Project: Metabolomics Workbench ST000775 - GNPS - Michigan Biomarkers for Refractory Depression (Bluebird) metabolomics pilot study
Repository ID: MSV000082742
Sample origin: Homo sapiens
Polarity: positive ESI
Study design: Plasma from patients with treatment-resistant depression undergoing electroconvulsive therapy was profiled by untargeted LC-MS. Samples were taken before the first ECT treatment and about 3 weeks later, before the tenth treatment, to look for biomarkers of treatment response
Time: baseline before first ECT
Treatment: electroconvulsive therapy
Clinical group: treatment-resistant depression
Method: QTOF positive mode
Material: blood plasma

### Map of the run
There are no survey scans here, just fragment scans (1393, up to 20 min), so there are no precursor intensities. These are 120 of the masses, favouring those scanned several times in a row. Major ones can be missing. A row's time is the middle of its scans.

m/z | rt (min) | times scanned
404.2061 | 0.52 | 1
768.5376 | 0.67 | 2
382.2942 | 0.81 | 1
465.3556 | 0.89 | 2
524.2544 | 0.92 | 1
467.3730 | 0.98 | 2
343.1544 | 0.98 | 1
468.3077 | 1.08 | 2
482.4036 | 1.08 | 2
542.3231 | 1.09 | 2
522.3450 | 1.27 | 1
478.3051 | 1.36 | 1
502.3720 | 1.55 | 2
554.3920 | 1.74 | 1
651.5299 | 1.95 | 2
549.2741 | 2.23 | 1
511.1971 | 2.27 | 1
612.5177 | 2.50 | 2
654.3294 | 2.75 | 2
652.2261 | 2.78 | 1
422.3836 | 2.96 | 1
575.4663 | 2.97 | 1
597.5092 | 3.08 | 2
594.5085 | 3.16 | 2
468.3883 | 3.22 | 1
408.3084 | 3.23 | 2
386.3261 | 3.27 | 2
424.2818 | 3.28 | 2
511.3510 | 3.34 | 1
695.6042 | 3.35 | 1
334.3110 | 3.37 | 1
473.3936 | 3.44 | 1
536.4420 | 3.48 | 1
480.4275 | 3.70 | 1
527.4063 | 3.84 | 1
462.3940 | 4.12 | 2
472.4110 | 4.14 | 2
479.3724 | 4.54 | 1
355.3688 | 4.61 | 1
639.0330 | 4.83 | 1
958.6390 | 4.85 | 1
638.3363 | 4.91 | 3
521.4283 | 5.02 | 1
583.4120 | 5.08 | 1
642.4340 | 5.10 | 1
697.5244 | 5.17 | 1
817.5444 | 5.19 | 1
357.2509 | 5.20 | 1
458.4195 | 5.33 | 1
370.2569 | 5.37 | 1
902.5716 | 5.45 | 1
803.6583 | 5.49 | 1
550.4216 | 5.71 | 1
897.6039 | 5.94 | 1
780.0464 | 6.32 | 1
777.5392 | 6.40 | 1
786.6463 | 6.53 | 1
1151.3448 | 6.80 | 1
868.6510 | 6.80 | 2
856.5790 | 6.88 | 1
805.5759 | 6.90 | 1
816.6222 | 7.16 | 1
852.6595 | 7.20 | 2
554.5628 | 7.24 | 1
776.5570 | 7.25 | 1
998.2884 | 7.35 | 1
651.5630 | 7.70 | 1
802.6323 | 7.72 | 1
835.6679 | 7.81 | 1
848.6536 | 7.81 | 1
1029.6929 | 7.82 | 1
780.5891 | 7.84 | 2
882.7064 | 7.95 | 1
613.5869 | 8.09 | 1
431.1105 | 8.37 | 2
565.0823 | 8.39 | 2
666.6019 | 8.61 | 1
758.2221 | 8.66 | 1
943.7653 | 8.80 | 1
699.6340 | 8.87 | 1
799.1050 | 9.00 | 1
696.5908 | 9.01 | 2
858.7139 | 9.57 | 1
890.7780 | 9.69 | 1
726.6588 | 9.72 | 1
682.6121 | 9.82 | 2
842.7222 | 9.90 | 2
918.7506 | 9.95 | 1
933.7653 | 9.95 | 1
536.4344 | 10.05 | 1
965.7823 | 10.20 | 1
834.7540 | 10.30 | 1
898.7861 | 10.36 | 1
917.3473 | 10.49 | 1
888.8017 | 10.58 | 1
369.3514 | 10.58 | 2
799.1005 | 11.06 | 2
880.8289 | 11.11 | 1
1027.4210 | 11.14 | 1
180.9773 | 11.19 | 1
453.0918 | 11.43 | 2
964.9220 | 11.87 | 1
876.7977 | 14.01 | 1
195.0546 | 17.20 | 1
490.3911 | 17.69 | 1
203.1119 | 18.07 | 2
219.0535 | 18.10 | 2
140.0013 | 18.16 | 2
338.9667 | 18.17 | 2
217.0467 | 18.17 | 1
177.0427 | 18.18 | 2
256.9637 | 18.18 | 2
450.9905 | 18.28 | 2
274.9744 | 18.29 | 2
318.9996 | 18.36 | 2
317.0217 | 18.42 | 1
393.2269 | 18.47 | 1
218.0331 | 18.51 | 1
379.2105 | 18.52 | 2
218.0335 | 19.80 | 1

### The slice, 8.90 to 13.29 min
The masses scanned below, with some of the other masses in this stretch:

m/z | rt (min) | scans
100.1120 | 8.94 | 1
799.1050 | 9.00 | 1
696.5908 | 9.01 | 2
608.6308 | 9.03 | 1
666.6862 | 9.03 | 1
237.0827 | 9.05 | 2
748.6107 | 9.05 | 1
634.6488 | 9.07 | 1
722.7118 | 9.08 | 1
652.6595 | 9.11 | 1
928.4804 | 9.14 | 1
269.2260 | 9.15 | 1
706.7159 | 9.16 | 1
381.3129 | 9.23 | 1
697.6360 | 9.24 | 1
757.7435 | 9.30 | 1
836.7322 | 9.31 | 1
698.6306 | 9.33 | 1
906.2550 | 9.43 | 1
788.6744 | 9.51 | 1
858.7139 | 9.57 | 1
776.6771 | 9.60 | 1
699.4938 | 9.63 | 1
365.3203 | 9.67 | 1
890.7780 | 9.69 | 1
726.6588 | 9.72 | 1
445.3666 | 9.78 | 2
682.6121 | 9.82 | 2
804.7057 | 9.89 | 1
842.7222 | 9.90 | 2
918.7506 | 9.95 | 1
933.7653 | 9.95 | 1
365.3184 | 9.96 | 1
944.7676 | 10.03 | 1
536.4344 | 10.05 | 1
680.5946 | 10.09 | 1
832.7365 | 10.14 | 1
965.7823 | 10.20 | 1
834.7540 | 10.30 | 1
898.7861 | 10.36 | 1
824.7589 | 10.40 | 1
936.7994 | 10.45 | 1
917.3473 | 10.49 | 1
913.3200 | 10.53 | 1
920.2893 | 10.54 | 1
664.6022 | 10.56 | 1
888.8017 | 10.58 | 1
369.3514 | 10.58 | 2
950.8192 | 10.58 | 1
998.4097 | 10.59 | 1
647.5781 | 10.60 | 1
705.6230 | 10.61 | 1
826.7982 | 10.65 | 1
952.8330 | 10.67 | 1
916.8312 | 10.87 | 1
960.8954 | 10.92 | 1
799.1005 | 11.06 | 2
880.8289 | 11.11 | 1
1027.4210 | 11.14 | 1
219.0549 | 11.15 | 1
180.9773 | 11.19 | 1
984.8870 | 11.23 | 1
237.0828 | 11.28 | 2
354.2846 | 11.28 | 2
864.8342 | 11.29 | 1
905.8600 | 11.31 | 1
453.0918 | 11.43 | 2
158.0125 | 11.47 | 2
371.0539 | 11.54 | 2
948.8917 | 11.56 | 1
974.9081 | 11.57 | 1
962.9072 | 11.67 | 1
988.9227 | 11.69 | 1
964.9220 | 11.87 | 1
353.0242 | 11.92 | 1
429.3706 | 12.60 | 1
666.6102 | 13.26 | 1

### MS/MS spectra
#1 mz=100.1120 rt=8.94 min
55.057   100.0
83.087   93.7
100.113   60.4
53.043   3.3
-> Composition C6H14N+; not identified further.

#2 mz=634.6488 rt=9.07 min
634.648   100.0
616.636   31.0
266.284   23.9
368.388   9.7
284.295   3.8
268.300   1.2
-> Composition C42H84NO2+; not identified further. Estimated probability 1.00.
Annotated peaks: 634.648 precursor; 368.388 C24H50NO+; 284.295 C18H38NO+; 266.284 C18H36N+

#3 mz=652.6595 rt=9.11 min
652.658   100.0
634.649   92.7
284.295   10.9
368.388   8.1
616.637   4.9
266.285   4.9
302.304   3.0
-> Cer 42:0;O2, C42H85NO3, [M+H]+ (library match). Only the total of carbons and double bonds is known.
Annotated peaks: 652.658 precursor; 634.649 C42H84NO2+ (loss of H2O); 616.637 C42H82NO+ (loss of 2 H2O); 368.388 C24H50NO+; 302.304 C18H40NO2+; 284.295 C18H38NO+; 266.285 C18H36N+

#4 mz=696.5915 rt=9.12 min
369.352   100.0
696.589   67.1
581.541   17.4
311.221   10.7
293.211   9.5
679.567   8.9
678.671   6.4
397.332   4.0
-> Likely formula C45H74O4 ([M+NH4]+, ion C45H78NO4+). Estimated probability 0.97. Class: Steroids and steroid derivatives.
Annotated peaks: 696.589 precursor; 679.567 C45H75O4+ (loss of NH3); 397.332 C24H45O4+; 369.352 C27H45+; 311.221 C18H31O4+; 293.211 C18H29O3+

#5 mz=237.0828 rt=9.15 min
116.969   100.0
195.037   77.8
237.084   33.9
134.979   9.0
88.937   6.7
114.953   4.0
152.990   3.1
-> Reads as inorganic or metal-containing ion. Estimated probability 0.93.

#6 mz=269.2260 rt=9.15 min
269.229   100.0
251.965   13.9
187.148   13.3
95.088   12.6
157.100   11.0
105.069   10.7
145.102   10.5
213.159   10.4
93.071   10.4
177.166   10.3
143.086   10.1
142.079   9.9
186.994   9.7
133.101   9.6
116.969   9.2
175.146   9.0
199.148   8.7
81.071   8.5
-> Best ion formula, uncertain: C20H29+.

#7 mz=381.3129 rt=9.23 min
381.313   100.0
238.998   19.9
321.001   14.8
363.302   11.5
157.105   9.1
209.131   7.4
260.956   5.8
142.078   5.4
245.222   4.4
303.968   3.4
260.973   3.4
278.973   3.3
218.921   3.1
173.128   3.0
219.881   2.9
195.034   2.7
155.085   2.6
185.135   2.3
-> Best ion formula, uncertain: C27H41O+. This spectrum alone may not be enough to confirm it.

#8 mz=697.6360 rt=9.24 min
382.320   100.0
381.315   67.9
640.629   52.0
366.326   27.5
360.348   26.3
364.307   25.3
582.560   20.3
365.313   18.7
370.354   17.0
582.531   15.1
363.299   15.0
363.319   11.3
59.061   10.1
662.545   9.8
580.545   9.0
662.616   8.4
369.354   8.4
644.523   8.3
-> By mass alone: 59.061 C2H7N2+. Candidate ion formulas, none certain: C42H86N2O3P+ 0.12. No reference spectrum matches.

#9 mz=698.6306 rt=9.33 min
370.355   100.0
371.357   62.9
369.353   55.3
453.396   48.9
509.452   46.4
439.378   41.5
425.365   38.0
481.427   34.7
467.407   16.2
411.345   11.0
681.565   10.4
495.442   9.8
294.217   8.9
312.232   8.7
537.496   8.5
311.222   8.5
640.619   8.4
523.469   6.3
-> Composition C42H84NO6+; not identified further. Estimated probability 0.92.
Annotated peaks: 495.442 C31H59O4+; 481.427 C30H57O4+; 453.396 C28H53O4+; 439.378 C27H51O4+; 425.365 C26H49O4+; 371.357 C26H45N+•; 369.353 C27H45+; 312.232 C21H30NO+; 311.222 C18H31O4+

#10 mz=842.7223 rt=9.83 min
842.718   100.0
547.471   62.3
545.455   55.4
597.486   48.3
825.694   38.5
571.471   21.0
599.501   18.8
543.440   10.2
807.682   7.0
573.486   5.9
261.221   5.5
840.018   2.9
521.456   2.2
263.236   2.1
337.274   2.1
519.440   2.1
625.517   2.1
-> triacylglycerol; TG 50:5; C53H92O6; [M+NH4]+.
Annotated peaks: 842.718 precursor; 825.694 C53H93O6+ (loss of NH3); 599.501 C39H67O4+; 597.486 C39H65O4+; 573.486 C37H65O4+; 571.471 C37H63O4+; 547.471 C35H63O4+; 545.455 C35H61O4+; 543.440 C35H59O4+; 261.221 C18H29O+

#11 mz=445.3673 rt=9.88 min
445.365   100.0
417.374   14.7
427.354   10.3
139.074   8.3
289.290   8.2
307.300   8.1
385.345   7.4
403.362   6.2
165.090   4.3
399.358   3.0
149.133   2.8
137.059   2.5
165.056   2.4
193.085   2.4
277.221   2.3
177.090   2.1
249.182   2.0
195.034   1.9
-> Neutral losses: CO to 417.374. By mass alone: 149.133 C11H17+. No confident formula. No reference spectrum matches.

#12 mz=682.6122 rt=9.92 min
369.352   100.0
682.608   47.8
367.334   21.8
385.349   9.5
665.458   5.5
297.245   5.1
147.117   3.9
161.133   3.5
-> Lipid CE 18:2;O (C45H76O3, [M+NH4]+); chains and positions are not fixed. Estimated probability 0.93.
Annotated peaks: 682.608 precursor; 385.349 C27H45O+; 369.352 C27H45+

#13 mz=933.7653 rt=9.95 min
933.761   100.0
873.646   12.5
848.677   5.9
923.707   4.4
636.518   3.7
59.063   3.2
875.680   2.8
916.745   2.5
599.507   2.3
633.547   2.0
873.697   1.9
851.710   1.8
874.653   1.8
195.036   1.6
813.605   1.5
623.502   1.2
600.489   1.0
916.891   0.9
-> Best ion formula, uncertain: C59H101N2O6+. Another ion of the same compound would help confirm this.

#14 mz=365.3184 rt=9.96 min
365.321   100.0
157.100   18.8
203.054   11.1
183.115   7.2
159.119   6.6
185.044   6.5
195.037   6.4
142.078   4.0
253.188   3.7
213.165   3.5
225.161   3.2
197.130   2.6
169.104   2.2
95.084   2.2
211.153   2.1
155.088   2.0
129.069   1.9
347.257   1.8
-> Best ion formula, uncertain: C27H41+.

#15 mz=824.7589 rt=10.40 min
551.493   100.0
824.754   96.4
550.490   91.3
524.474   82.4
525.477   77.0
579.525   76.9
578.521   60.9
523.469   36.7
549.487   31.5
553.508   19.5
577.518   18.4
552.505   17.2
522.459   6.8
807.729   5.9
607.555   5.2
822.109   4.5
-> Best ion formula, uncertain: C51H100NO6+. What was isolated is the M+2 isotope of that ion. Estimated probability 0.74.

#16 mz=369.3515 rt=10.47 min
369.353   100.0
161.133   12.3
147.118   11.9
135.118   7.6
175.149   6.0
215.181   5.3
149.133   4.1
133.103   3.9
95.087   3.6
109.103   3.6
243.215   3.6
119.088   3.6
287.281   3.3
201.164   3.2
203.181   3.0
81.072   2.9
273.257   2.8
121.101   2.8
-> Composition C27H45+; not identified further. Estimated probability 1.00.
Annotated peaks: 369.353 precursor; 273.257 C20H33+ (loss of C7H12); 215.181 C16H23+; 203.181 C15H23+; 201.164 C15H21+; 175.149 C13H19+; 161.133 C12H17+; 149.133 C11H17+; 147.118 C11H15+; 135.118 C10H15+; 121.101 C9H13+; 95.087 C7H11+

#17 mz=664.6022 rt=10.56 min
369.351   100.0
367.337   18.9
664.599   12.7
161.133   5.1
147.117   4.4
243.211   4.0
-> Level 3: CE 18:3 | C45H74O2 | [M+NH4]+. The chain is known only by its carbons and double bonds.
Annotated peaks: 664.599 precursor; 369.351 C27H45+; 367.337 C27H43+; 161.133 C12H17+; 147.117 C11H15+

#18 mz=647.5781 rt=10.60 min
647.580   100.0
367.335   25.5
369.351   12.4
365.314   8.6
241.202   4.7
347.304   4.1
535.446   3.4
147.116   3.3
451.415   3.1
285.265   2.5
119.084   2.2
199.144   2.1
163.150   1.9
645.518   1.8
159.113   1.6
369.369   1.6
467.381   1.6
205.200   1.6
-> Comes out with scan 17, and the two masses fit one molecule, C45H74O2, as [M+NH4]+ there and [M+H]+ here. Without that clue: No confident formula. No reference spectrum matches.

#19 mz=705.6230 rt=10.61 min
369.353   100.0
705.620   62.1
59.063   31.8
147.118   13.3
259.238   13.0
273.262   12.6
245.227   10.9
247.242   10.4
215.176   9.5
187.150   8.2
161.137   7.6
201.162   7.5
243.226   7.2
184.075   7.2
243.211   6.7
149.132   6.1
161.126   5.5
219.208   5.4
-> By mass alone: 149.132 C11H17+, 147.118 C11H15+. No confident formula. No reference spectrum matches.

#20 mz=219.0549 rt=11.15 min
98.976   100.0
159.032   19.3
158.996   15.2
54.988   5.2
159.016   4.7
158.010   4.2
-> Reads as metal adduct ion. Estimated probability 0.60.

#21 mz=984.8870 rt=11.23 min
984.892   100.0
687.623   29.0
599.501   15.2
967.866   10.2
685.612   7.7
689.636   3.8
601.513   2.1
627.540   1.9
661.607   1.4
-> Composition C63H118NO6+; not identified further. Estimated probability 1.00.
Annotated peaks: 984.892 precursor; 967.866 C63H115O6+ (loss of NH3); 689.636 C44H83NO4+•; 685.612 C45H81O4+; 627.540 C41H71O4+; 599.501 C39H67O4+

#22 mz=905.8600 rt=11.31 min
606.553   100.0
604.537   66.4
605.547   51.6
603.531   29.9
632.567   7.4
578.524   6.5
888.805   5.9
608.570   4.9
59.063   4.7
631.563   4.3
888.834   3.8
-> Best ion formula, uncertain: C57H113N2O5+. Another ion of the same compound would help confirm this.

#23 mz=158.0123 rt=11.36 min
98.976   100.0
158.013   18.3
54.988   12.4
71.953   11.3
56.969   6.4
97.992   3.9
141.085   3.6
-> Reads as inorganic or metal-containing ion. Estimated probability 0.80.

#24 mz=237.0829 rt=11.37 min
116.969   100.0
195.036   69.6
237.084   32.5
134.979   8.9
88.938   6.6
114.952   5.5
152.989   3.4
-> Reads as inorganic or metal-containing ion. Estimated probability 0.93.

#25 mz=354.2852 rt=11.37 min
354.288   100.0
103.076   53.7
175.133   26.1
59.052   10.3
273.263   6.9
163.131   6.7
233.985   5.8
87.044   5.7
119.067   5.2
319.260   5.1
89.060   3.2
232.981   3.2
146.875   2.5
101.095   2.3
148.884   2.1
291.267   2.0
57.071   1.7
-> By mass alone: 89.060 C4H9O2+, 87.044 C4H7O2+. No confident formula. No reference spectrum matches.

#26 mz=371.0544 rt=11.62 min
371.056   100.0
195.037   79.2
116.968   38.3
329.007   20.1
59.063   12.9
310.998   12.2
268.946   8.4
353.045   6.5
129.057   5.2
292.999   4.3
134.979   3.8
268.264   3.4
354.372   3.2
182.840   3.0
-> Reads as metal adduct ion. Estimated probability 0.78.

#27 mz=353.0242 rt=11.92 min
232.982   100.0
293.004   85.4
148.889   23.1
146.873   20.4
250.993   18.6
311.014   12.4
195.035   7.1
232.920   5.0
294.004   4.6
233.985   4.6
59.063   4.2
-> Neutral losses: C2H2O to 311.014, C2H4O2 to 293.004. No confident formula. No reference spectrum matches.

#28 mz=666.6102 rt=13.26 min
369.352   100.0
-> Candidate ion formulas, none certain: C43H81NNaO2+ 0.13. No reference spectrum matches.

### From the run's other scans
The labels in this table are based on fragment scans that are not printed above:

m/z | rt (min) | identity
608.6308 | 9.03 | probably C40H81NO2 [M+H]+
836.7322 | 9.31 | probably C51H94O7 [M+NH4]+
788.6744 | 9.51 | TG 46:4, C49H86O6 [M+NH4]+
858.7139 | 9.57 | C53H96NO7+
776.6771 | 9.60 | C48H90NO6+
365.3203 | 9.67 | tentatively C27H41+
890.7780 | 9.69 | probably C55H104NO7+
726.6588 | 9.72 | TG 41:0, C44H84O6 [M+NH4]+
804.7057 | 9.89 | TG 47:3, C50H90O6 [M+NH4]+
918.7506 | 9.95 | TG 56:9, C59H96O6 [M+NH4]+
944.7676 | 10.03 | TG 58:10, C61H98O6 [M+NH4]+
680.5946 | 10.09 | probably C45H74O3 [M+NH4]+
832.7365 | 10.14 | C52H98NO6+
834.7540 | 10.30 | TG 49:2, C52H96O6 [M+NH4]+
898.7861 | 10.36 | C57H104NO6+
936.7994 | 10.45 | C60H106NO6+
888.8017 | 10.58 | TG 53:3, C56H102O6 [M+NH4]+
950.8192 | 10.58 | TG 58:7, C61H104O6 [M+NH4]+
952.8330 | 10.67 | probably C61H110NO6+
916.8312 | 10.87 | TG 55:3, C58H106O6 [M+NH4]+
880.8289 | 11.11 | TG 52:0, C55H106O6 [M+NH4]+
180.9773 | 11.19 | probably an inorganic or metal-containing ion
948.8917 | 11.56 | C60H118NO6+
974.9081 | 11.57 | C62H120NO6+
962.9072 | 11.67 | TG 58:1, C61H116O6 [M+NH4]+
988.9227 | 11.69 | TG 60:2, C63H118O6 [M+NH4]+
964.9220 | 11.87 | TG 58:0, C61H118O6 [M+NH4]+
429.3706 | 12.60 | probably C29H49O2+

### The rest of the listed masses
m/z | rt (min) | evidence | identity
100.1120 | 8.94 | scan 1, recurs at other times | probably C6H14N+ (perhaps background, or a peak's tail)
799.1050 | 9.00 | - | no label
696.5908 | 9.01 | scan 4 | probably C45H74O4 [M+NH4]+
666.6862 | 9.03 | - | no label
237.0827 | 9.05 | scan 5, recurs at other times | probably an inorganic or metal-containing ion (perhaps background, or a peak's tail)
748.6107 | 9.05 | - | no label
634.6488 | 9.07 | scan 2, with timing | probably [M+H-H2O]+ of the molecule that gives 652.6595 (putatively Cer 42:0;O2)
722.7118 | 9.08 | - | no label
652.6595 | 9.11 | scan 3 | putatively Cer 42:0;O2, C42H85NO3 [M+H]+
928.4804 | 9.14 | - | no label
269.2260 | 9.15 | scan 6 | tentatively C20H29+
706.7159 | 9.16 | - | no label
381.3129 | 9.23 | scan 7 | tentatively C27H41O+
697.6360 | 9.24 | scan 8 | no label
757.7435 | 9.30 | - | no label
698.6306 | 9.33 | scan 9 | C42H84NO6+
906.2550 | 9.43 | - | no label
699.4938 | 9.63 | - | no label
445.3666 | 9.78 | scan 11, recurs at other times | no label (perhaps background, or a peak's tail)
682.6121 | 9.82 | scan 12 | CE 18:2;O, C45H76O3 [M+NH4]+
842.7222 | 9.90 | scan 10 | TG 50:5, C53H92O6 [M+NH4]+
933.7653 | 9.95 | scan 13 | tentatively C59H101N2O6+
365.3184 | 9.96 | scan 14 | tentatively C27H41+
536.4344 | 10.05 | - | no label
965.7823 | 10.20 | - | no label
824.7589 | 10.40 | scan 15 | perhaps an isotope peak of C51H100NO6+
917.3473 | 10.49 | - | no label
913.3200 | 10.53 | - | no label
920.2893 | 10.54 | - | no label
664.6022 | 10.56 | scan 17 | CE 18:3, C45H74O2 [M+NH4]+
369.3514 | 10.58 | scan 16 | C27H45+
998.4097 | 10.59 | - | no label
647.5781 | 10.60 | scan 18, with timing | probably [M+H]+ of the molecule that gives 664.6022 (CE 18:3)
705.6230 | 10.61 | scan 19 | no label
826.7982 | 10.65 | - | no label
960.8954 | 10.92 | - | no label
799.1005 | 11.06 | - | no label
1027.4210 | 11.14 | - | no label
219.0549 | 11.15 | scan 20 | probably a metal adduct ion
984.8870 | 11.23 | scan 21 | C63H118NO6+
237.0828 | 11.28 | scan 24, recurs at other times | probably an inorganic or metal-containing ion (perhaps background, or a peak's tail)
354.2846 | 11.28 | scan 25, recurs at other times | no label (perhaps background, or a peak's tail)
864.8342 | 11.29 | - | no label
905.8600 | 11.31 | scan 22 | tentatively C57H113N2O5+
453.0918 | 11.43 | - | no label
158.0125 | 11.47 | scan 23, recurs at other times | probably an inorganic or metal-containing ion (perhaps background, or a peak's tail)
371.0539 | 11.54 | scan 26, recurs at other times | probably a metal adduct ion (perhaps background, or a peak's tail)
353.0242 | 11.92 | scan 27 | no label
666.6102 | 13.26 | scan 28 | no label

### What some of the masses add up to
- At 9.11 min, 2 masses probably come from one molecule, putatively Cer 42:0;O2 (C42H85NO3): 652.6595 [M+H]+ and 634.6488 [M+H-H2O]+.
- At 10.56 min, 2 masses probably come from one molecule, CE 18:3 (C45H74O2): 664.6022 [M+NH4]+ and 647.5781 [M+H]+.